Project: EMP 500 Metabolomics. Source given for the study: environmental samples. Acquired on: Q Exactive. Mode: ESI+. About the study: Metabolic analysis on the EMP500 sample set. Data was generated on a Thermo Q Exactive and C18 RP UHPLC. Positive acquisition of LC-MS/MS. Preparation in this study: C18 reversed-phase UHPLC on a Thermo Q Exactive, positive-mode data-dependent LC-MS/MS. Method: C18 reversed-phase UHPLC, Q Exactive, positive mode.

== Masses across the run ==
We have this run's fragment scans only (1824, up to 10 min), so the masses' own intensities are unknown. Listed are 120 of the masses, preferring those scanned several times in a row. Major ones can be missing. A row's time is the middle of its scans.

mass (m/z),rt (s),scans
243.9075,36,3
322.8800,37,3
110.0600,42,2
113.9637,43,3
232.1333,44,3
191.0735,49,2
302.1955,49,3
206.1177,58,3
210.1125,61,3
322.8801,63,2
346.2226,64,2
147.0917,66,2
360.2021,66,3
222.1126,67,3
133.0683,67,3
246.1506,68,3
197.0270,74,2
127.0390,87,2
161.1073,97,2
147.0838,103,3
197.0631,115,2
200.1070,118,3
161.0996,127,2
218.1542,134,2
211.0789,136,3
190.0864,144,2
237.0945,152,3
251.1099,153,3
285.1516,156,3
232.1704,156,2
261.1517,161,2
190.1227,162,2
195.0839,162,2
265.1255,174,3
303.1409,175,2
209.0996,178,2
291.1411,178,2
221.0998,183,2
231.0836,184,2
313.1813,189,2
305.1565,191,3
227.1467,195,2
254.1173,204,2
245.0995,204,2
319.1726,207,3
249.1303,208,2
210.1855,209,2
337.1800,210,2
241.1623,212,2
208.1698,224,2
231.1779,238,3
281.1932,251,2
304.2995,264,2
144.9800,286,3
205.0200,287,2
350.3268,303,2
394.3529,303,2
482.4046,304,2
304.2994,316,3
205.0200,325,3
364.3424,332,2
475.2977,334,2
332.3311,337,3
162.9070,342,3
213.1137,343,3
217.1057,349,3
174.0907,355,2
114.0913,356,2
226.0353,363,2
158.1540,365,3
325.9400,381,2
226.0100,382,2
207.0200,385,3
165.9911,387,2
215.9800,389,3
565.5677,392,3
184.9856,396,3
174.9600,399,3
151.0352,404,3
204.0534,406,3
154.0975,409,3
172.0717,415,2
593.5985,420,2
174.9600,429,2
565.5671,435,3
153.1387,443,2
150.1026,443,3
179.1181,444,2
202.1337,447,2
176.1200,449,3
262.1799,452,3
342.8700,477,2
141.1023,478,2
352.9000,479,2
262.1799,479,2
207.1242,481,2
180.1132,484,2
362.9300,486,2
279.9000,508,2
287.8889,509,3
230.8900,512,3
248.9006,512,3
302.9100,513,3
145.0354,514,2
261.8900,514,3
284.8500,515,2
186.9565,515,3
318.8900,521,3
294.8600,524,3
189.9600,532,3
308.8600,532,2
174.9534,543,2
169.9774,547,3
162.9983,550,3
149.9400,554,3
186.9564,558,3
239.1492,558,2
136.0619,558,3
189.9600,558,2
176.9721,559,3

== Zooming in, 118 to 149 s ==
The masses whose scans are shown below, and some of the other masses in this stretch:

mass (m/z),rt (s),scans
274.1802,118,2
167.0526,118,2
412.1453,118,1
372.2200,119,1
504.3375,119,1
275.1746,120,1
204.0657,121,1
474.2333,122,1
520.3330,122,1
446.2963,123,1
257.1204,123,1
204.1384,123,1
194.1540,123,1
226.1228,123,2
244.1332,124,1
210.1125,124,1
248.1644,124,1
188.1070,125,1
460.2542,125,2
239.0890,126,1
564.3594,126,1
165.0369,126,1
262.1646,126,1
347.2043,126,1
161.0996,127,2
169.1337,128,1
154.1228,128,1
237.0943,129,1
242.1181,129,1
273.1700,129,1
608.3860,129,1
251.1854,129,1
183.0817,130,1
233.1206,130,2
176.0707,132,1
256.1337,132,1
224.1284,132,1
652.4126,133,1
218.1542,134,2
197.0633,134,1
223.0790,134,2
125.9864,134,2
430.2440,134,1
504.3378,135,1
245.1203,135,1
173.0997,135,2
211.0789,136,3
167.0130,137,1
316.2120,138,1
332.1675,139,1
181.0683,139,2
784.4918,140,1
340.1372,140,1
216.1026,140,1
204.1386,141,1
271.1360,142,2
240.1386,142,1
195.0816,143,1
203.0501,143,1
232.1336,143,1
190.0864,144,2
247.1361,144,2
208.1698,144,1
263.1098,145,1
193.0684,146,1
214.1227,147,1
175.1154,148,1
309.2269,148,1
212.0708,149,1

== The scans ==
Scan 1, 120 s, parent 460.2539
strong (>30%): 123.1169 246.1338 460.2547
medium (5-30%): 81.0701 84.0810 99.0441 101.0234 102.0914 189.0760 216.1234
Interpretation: C22H38NO9+; most likely C22H37NO9 as [M+H]+. No structure assigned. Estimated probability 0.87.
Peak assignments: 81.0701: C6H9+ | 84.0810: C5H10N+ | 99.0441: C5H7O2+ | 101.0234: C4H5O3+ | 102.0914: C5H12NO+ | 123.1169: C9H15+ | 189.0760: C8H13O5+ | 216.1234: C10H18NO4+ | 246.1338: C11H20NO5+ | 460.2547: C22H38NO9+ precursor
Possible structures for C22H37NO9 [M+H]+ (probability): 20% COC(=O)CCC(=O)OC1CC(C)(C)N(CCOC(=O)CCC(=O)OCCO)C(C)(C)C1 (in silico) | 80% none of these

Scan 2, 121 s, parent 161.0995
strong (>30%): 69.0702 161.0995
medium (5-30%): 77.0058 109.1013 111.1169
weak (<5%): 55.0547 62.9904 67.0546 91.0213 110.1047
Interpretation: C8H17OS+; most likely C8H16OS as [M+H]+. No structure assigned. Estimated probability 0.85.
Peak assignments: 55.0547: C4H7+ (loss of C4H10OS) | 62.9904: CH3OS+ (loss of C7H14) | 67.0546: C5H7+ | 69.0702: C5H9+ (loss of C3H8OS) | 77.0058: C2H5OS+ (loss of C6H12) | 91.0213: C3H7OS+ (loss of C5H10) | 109.1013: C8H13+ | 111.1169: C8H15+ (loss of H2OS) | 161.0995: C8H17OS+ precursor
Possible structures for C8H16OS [M+H]+ (probability): 22% 1-sulfinyloctane, CCCCCCCC=S=O | 4% 3-butyl-1-oxido-2,3,4,5-tetrahydrothiophen-1-ium, CCCCC1CC[S+]([O-])C1 | 4% 2,4,6-trimethylthiane 1-oxide, CC1CC(C)S(=O)C(C)C1 | 70% none of these

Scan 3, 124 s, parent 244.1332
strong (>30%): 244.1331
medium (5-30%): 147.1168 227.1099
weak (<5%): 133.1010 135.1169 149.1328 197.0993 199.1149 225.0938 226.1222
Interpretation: The ion is C15H18NO2+. Estimated probability 0.98.
Peak assignments: 133.1010: C10H13+ (loss of C5H5NO2) | 135.1169: C10H15+ (loss of C5H3NO2) | 147.1168: C11H15+ (loss of C4H3NO2) | 226.1222: C15H16NO+ (loss of H2O) | 244.1331: C15H18NO2+ precursor

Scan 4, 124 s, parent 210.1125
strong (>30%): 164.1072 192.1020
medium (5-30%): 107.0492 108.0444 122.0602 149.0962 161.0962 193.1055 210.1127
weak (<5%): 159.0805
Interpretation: C11H16NO3+; most likely C11H15NO3 as [M+H]+. No structure assigned. Estimated probability 0.91.
Peak assignments: 107.0492: C7H7O+ (loss of C4H9NO2) | 108.0444: C6H6NO+ (loss of C5H10O2) | 122.0602: C7H8NO+ (loss of C4H8O2) | 149.0962: C10H13O+ (loss of CH3NO2) | 164.1072: C10H14NO+ (loss of CH2O2) | 192.1020: C11H14NO2+ (loss of H2O) | 210.1127: C11H16NO3+ precursor

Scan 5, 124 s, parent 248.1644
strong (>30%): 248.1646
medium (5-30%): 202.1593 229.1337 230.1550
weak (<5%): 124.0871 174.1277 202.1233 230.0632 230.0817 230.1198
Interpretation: C15H22NO2+; most likely C15H21NO2 as [M+H]+. No structure assigned. Estimated probability 0.73.
Peak assignments: 174.1277: C12H16N+ (loss of C3H6O2) | 202.1233: C13H16NO+ (loss of C2H6O) | 202.1593: C14H20N+ (loss of CH2O2) | 230.1550: C15H20NO+ (loss of H2O) | 248.1646: C15H22NO2+ precursor

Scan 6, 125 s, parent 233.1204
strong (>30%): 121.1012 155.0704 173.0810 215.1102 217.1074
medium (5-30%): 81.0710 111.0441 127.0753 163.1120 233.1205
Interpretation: Tentative composition C11H21O3S+. This spectrum alone may not be enough to confirm it. Estimated probability 0.68.
Peak assignments: 111.0441: C6H7O2+ | 121.1012: C9H13+ | 127.0753: C7H11O2+ (loss of C4H10OS) | 155.0704: C8H11O3+ | 163.1120: C11H15O+ | 215.1102: C11H19O2S+ (loss of H2O) | 233.1205: C11H21O3S+ precursor

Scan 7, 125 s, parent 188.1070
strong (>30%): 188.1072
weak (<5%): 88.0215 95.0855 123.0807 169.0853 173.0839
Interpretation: The ion is C12H14NO+. Estimated probability 0.95.
Peak assignments: 95.0855: C7H11+ (loss of C5H3NO) | 123.0807: C8H11O+ (loss of C4H3N) | 173.0839: C11H11NO+• | 188.1072: C12H14NO+ precursor

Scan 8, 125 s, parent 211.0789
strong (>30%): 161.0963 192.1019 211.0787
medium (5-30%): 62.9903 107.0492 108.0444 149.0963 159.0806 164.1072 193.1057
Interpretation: Tentative composition C11H15O2S+. Estimated probability 0.66.
Peak assignments: 62.9903: CH3OS+ (loss of C10H12O) | 107.0492: C7H7O+ (loss of C4H8OS) | 149.0963: C10H13O+ (loss of CH2OS) | 159.0806: C11H11O+ | 161.0963: C11H13O+ (loss of H2OS) | 211.0787: C11H15O2S+ precursor
Possible structures for C11H14O2S [M+H]+ (probability): 46% Lopac-T-9567, C=CC(C)=CC1(C)SC(=O)C(C)=C1O | 54% none of these

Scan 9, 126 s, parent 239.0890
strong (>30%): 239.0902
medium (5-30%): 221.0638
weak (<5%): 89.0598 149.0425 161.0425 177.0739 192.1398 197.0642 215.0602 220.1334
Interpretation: Tentative composition C10H16NaO5+. Another ion of the same compound would help confirm this.

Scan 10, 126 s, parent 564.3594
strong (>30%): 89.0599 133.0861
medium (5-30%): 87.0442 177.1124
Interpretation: [M+NH4]+, C24H50O13, C(O)COCCOCCOCCOCCOCCOCCOCCOCCOCCOCCOCCO, dodecaethylene glycol [level 2].
Peak assignments: 87.0442: C4H7O2+ | 89.0599: C4H9O2+ | 133.0861: C6H13O3+ | 177.1124: C8H17O4+

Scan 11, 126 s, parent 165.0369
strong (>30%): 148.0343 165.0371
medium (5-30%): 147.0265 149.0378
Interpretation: C9H9OS+; most likely C9H8OS as [M+H]+. No structure assigned. Estimated probability 0.77.
Peak assignments: 147.0265: C9H7S+ (loss of H2O) | 148.0343: C9H8S+• | 165.0371: C9H9OS+ precursor

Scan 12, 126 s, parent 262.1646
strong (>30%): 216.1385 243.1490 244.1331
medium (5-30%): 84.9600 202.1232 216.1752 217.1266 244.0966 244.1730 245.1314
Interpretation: The ion is C12H24NO5+. This scan alone may not settle the call.

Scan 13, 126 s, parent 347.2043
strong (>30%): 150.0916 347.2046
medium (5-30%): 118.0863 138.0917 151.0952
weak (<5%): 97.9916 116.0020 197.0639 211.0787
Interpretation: Tentative composition C15H32NaO7+. Another ion of the same compound would help confirm this.

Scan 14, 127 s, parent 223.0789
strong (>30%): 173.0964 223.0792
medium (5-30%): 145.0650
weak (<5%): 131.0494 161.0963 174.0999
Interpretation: Tentative composition C12H15O2S+. Estimated probability 0.86.
Peak assignments: 131.0494: C9H7O+ (loss of C3H8OS) | 145.0650: C10H9O+ (loss of C2H6OS) | 161.0963: C11H13O+ (loss of CH2OS) | 173.0964: C12H13O+ (loss of H2OS) | 223.0792: C12H15O2S+ precursor

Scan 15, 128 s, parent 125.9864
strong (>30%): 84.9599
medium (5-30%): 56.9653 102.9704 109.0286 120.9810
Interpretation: Reads as calcium adduct ion (CaC3H4NO2+). Estimated probability 0.65.

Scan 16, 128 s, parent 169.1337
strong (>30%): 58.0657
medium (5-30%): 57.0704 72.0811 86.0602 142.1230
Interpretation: C9H17N2O+; most likely C9H16N2O as [M+H]+. No structure assigned. Estimated probability 0.93.
Peak assignments: 57.0704: C4H9+ (loss of C5H8N2O) | 58.0657: C3H8N+ (loss of C6H9NO) | 72.0811: C4H10N+ (loss of C5H7NO) | 86.0602: C4H8NO+ (loss of C5H9N) | 142.1230: C8H16NO+ (loss of HCN)

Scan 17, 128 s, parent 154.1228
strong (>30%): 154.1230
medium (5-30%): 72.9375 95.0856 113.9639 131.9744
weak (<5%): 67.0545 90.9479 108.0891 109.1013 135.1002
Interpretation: The ion is C9H16NO+.

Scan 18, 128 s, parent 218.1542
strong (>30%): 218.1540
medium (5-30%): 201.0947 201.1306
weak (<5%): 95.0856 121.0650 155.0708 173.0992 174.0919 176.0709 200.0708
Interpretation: Tentative composition C14H20NO+.

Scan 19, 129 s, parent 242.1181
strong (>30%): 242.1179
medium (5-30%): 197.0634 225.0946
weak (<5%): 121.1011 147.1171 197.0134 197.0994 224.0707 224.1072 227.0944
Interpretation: Neutral losses: H2O to 224.1072. Low-mass fragments fit 147.1171 C11H15+, 121.1011 C9H13+.

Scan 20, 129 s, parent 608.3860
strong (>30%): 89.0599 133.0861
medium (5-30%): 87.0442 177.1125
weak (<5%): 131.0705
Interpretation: [M+NH4]+ of C26H54O14. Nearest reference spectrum HO-PEG13-OH, OCCOCCOCCOCCOCCOCCOCCOCCOCCOCCOCCOCCOCCO; the fit is partial, so an isomer is as likely.
Peak assignments: 87.0442: C4H7O2+ | 89.0599: C4H9O2+ | 133.0861: C6H13O3+ | 177.1125: C8H17O4+

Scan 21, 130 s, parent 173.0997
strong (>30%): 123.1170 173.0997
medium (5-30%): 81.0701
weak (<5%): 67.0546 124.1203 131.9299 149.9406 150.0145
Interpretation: C9H17OS+; most likely C9H16OS as [M+H]+. No structure assigned. Estimated probability 0.86.
Peak assignments: 67.0546: C5H7+ (loss of C4H10OS) | 81.0701: C6H9+ (loss of C3H8OS) | 123.1170: C9H15+ (loss of H2OS) | 173.0997: C9H17OS+ precursor

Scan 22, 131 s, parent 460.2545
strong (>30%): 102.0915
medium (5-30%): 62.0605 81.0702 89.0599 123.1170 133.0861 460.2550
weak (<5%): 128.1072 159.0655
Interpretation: Tentative composition C22H38NO9+. This scan alone may not settle the call. Estimated probability 0.69.
Peak assignments: 62.0605: C2H8NO+ | 81.0702: C6H9+ | 89.0599: C4H9O2+ | 102.0915: C5H12NO+ | 123.1170: C9H15+ | 128.1072: C7H14NO+ | 133.0861: C6H13O3+ | 159.0655: C7H11O4+ | 460.2550: C22H38NO9+ precursor
Possible structures for C22H37NO9 [M+H]+ (probability): 13% COC(=O)CCC(=O)OC1CC(C)(C)N(CCOC(=O)CCC(=O)OCCO)C(C)(C)C1 (in silico) | 87% none of these

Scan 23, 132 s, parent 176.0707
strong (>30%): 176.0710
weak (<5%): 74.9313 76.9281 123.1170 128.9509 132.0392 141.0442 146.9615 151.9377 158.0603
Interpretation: C10H10NO2+; most likely C10H9NO2 as [M+H]+. No structure assigned.

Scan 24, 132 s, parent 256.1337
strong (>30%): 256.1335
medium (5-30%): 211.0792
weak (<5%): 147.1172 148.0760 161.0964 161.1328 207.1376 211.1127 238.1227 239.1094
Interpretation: Tentative composition C16H18NO2+.

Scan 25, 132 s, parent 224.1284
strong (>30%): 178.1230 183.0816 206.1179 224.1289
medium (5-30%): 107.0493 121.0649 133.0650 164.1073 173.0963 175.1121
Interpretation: The ion is C12H18NO3+. Estimated probability 0.98.
Peak assignments: 107.0493: C7H7O+ (loss of C5H11NO2) | 121.0649: C8H9O+ (loss of C4H9NO2) | 133.0650: C9H9O+ (loss of C3H9NO2) | 164.1073: C10H14NO+ (loss of C2H4O2) | 178.1230: C11H16NO+ (loss of CH2O2) | 206.1179: C12H16NO2+ (loss of H2O) | 224.1289: C12H18NO3+ precursor

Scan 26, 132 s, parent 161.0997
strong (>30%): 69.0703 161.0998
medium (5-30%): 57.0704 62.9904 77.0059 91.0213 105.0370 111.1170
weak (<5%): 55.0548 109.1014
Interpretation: C8H17OS+; most likely C8H16OS as [M+H]+. No structure assigned. Estimated probability 0.85.
Peak assignments: 55.0548: C4H7+ (loss of C4H10OS) | 57.0704: C4H9+ (loss of C4H8OS) | 62.9904: CH3OS+ (loss of C7H14) | 69.0703: C5H9+ (loss of C3H8OS) | 77.0059: C2H5OS+ (loss of C6H12) | 91.0213: C3H7OS+ (loss of C5H10) | 105.0370: C4H9OS+ (loss of C4H8) | 109.1014: C8H13+ | 111.1170: C8H15+ (loss of H2OS) | 161.0998: C8H17OS+ precursor
Possible structures for C8H16OS [M+H]+ (probability): 22% 1-sulfinyloctane, CCCCCCCC=S=O | 4% 3-butyl-1-oxido-2,3,4,5-tetrahydrothiophen-1-ium, CCCCC1CC[S+]([O-])C1 | 4% 2,4,6-trimethylthiane 1-oxide, CC1CC(C)S(=O)C(C)C1 | 70% none of these

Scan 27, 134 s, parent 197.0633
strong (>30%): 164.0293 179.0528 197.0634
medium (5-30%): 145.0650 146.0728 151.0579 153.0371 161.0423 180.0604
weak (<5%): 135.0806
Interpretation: The ion is C10H13O2S+. Estimated probability 0.98.
Peak assignments: 135.0806: C9H11O+ (loss of CH2OS) | 145.0650: C10H9O+ | 146.0728: C10H10O+• | 151.0579: C9H11S+ (loss of CH2O2) | 153.0371: C8H9OS+ (loss of C2H4O) | 161.0423: C10H9S+ (loss of 2 H2O) | 164.0293: C9H8OS+• | 179.0528: C10H11OS+ (loss of H2O) | 180.0604: C10H12OS+• | 197.0634: C10H13O2S+ precursor

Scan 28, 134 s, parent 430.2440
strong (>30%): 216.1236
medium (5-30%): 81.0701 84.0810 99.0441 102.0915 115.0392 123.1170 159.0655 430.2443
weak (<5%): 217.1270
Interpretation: [M+H]+ of C21H35NO8, probably COC(=O)CCC(=O)OCCN1C(C)(C)CC(OC(=O)CCC(=O)OC)CC1(C)C. Estimated probability 0.78. Likely class: Carboxylic acids and derivatives.
Peak assignments: 81.0701: C6H9+ | 84.0810: C5H10N+ tetrahydropyridinium (piperidine type) | 99.0441: C5H7O2+ | 102.0915: C5H12NO+ | 115.0392: C5H7O3+ | 123.1170: C9H15+ | 159.0655: C7H11O4+ | 216.1236: C10H18NO4+ | 430.2443: C21H36NO8+ precursor
Possible structures for C21H35NO8 [M+H]+ (probability): 78% COC(=O)CCC(=O)OCCN1C(C)(C)CC(OC(=O)CCC(=O)OC)CC1(C)C | 22% none of these

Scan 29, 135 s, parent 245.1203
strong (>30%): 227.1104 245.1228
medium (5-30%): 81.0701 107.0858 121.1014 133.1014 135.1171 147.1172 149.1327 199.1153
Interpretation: Formula candidates: C12H21O3S+, score 0.89. If C12H21O3S+: fragment formulas: 227.1104 C12H19O2S+, 199.1153 C11H19OS+, 149.1327 C11H17+, 147.1172 C11H15+, 135.1171 C10H15+, 133.1014 C10H13+, 121.1014 C9H13+, 107.0858 C8H11+, 81.0701 C6H9+. Neutral losses: H2O to 227.1104, CH2O2 to 199.1153.

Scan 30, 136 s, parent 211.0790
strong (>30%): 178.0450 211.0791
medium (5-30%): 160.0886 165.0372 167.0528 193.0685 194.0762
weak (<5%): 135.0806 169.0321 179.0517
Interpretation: C11H15O2S+; most likely C11H14O2S as [M+H]+. No structure assigned. Estimated probability 0.80.
Peak assignments: 135.0806: C9H11O+ (loss of C2H4OS) | 160.0886: C11H12O+• | 165.0372: C9H9OS+ (loss of C2H6O) | 167.0528: C9H11OS+ (loss of C2H4O) | 169.0321: C8H9O2S+ (loss of C3H6) | 178.0450: C10H10OS+• | 193.0685: C11H13OS+ (loss of H2O) | 194.0762: C11H14OS+• | 211.0791: C11H15O2S+ precursor

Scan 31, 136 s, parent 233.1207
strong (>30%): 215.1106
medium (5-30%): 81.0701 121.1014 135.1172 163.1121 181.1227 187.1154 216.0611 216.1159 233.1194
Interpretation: Tentative composition C11H21O3S+. Estimated probability 0.82.
Peak assignments: 81.0701: C6H9+ (loss of C5H12O3S) | 121.1014: C9H13+ | 135.1172: C10H15+ | 163.1121: C11H15O+ | 181.1227: C11H17O2+ | 187.1154: C10H19OS+ (loss of CH2O2) | 215.1106: C11H19O2S+ (loss of H2O) | 233.1194: C11H21O3S+ precursor

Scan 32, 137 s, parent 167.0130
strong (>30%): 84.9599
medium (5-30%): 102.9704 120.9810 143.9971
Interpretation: Likely inorganic or metal-containing ion. Estimated probability 0.80.

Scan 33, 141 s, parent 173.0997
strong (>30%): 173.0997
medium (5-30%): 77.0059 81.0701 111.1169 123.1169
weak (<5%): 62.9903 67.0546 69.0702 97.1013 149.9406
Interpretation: The ion is C9H17OS+. Estimated probability 0.99.
Peak assignments: 62.9903: CH3OS+ (loss of C8H14) | 67.0546: C5H7+ (loss of C4H10OS) | 69.0702: C5H9+ (loss of C4H8OS) | 77.0059: C2H5OS+ (loss of C7H12) | 81.0701: C6H9+ (loss of C3H8OS) | 97.1013: C7H13+ (loss of C2H4OS) | 111.1169: C8H15+ (loss of CH2OS) | 123.1169: C9H15+ (loss of H2OS) | 173.0997: C9H17OS+ precursor

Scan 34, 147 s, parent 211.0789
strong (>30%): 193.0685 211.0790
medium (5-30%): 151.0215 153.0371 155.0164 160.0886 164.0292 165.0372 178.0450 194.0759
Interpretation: The ion is C11H15O2S+. Estimated probability 0.96.
Peak assignments: 151.0215: C8H7OS+ (loss of C3H8O) | 153.0371: C8H9OS+ (loss of C3H6O) | 155.0164: C7H7O2S+ (loss of C4H8) | 160.0886: C11H12O+• | 164.0292: C9H8OS+• | 165.0372: C9H9OS+ (loss of C2H6O) | 178.0450: C10H10OS+• | 193.0685: C11H13OS+ (loss of H2O) | 194.0759: C11H14OS+• | 211.0790: C11H15O2S+ precursor

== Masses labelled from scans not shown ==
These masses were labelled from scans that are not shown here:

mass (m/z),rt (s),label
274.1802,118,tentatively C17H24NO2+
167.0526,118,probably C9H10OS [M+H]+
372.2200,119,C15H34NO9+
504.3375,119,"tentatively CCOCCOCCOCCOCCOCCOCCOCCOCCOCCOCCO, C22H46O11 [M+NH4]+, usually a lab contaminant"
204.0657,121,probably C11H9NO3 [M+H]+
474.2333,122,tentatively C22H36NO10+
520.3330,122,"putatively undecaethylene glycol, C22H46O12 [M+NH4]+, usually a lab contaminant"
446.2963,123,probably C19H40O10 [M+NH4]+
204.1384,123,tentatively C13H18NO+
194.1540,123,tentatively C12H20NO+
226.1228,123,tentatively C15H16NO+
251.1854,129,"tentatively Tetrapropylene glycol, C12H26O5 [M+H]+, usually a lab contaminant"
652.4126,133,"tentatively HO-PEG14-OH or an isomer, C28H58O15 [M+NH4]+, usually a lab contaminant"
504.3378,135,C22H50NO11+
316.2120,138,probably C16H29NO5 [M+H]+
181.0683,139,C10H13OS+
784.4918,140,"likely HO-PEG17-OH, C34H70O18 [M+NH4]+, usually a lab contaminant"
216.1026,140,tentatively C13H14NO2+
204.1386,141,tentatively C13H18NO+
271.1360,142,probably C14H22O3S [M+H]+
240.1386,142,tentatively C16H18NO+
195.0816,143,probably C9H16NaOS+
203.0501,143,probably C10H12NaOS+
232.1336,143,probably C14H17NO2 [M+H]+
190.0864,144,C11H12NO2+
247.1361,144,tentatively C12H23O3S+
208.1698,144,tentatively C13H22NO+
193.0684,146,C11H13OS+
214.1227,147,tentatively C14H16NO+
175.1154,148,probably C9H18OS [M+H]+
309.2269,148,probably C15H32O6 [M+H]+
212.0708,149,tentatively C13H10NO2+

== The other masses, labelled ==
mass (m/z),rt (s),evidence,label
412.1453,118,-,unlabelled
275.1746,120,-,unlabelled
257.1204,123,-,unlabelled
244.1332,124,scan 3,C15H18NO2+
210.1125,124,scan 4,probably C11H15NO3 [M+H]+
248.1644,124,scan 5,probably C15H21NO2 [M+H]+
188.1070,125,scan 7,C12H14NO+
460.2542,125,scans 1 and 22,probably C22H37NO9 [M+H]+
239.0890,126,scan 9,tentatively C10H16NaO5+
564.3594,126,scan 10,"putatively dodecaethylene glycol, C24H50O13 [M+NH4]+, usually a lab contaminant"
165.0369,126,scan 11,probably C9H8OS [M+H]+
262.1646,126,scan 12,probably C12H24NO5+
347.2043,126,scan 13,tentatively C15H32NaO7+
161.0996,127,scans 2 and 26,probably C8H16OS [M+H]+
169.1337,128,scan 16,probably C9H16N2O [M+H]+
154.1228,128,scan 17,probably C9H16NO+
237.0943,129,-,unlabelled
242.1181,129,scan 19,unlabelled
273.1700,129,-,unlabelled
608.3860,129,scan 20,"tentatively HO-PEG13-OH or an isomer, C26H54O14 [M+NH4]+, usually a lab contaminant"
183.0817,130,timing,probably [M+Na]+ of the molecule that gives 161.0996 (C8H16OS)
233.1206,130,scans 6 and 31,tentatively C11H21O3S+
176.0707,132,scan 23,probably C10H9NO2 [M+H]+
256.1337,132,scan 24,tentatively C16H18NO2+
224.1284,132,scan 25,C12H18NO3+
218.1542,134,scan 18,tentatively C14H20NO+
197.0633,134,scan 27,C10H13O2S+
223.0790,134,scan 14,tentatively C12H15O2S+
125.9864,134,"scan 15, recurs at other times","probably a calcium adduct ion (perhaps background, or a peak's tail)"
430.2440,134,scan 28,"likely COC(=O)CCC(=O)OCCN1C(C)(C)CC(OC(=O)CCC(=O)OC)CC1(C)C, C21H35NO8 [M+H]+, usually a lab contaminant"
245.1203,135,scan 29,unlabelled
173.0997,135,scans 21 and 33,probably C9H16OS [M+H]+
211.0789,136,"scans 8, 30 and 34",probably C11H14O2S [M+H]+
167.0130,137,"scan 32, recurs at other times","probably an inorganic or metal-containing ion (perhaps background, or a peak's tail)"
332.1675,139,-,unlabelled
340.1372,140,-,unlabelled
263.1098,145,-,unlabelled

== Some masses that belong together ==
- At 127 s, 2 masses probably come from one molecule, C8H16OS: 161.0996 [M+H]+ and 183.0817 [M+Na]+.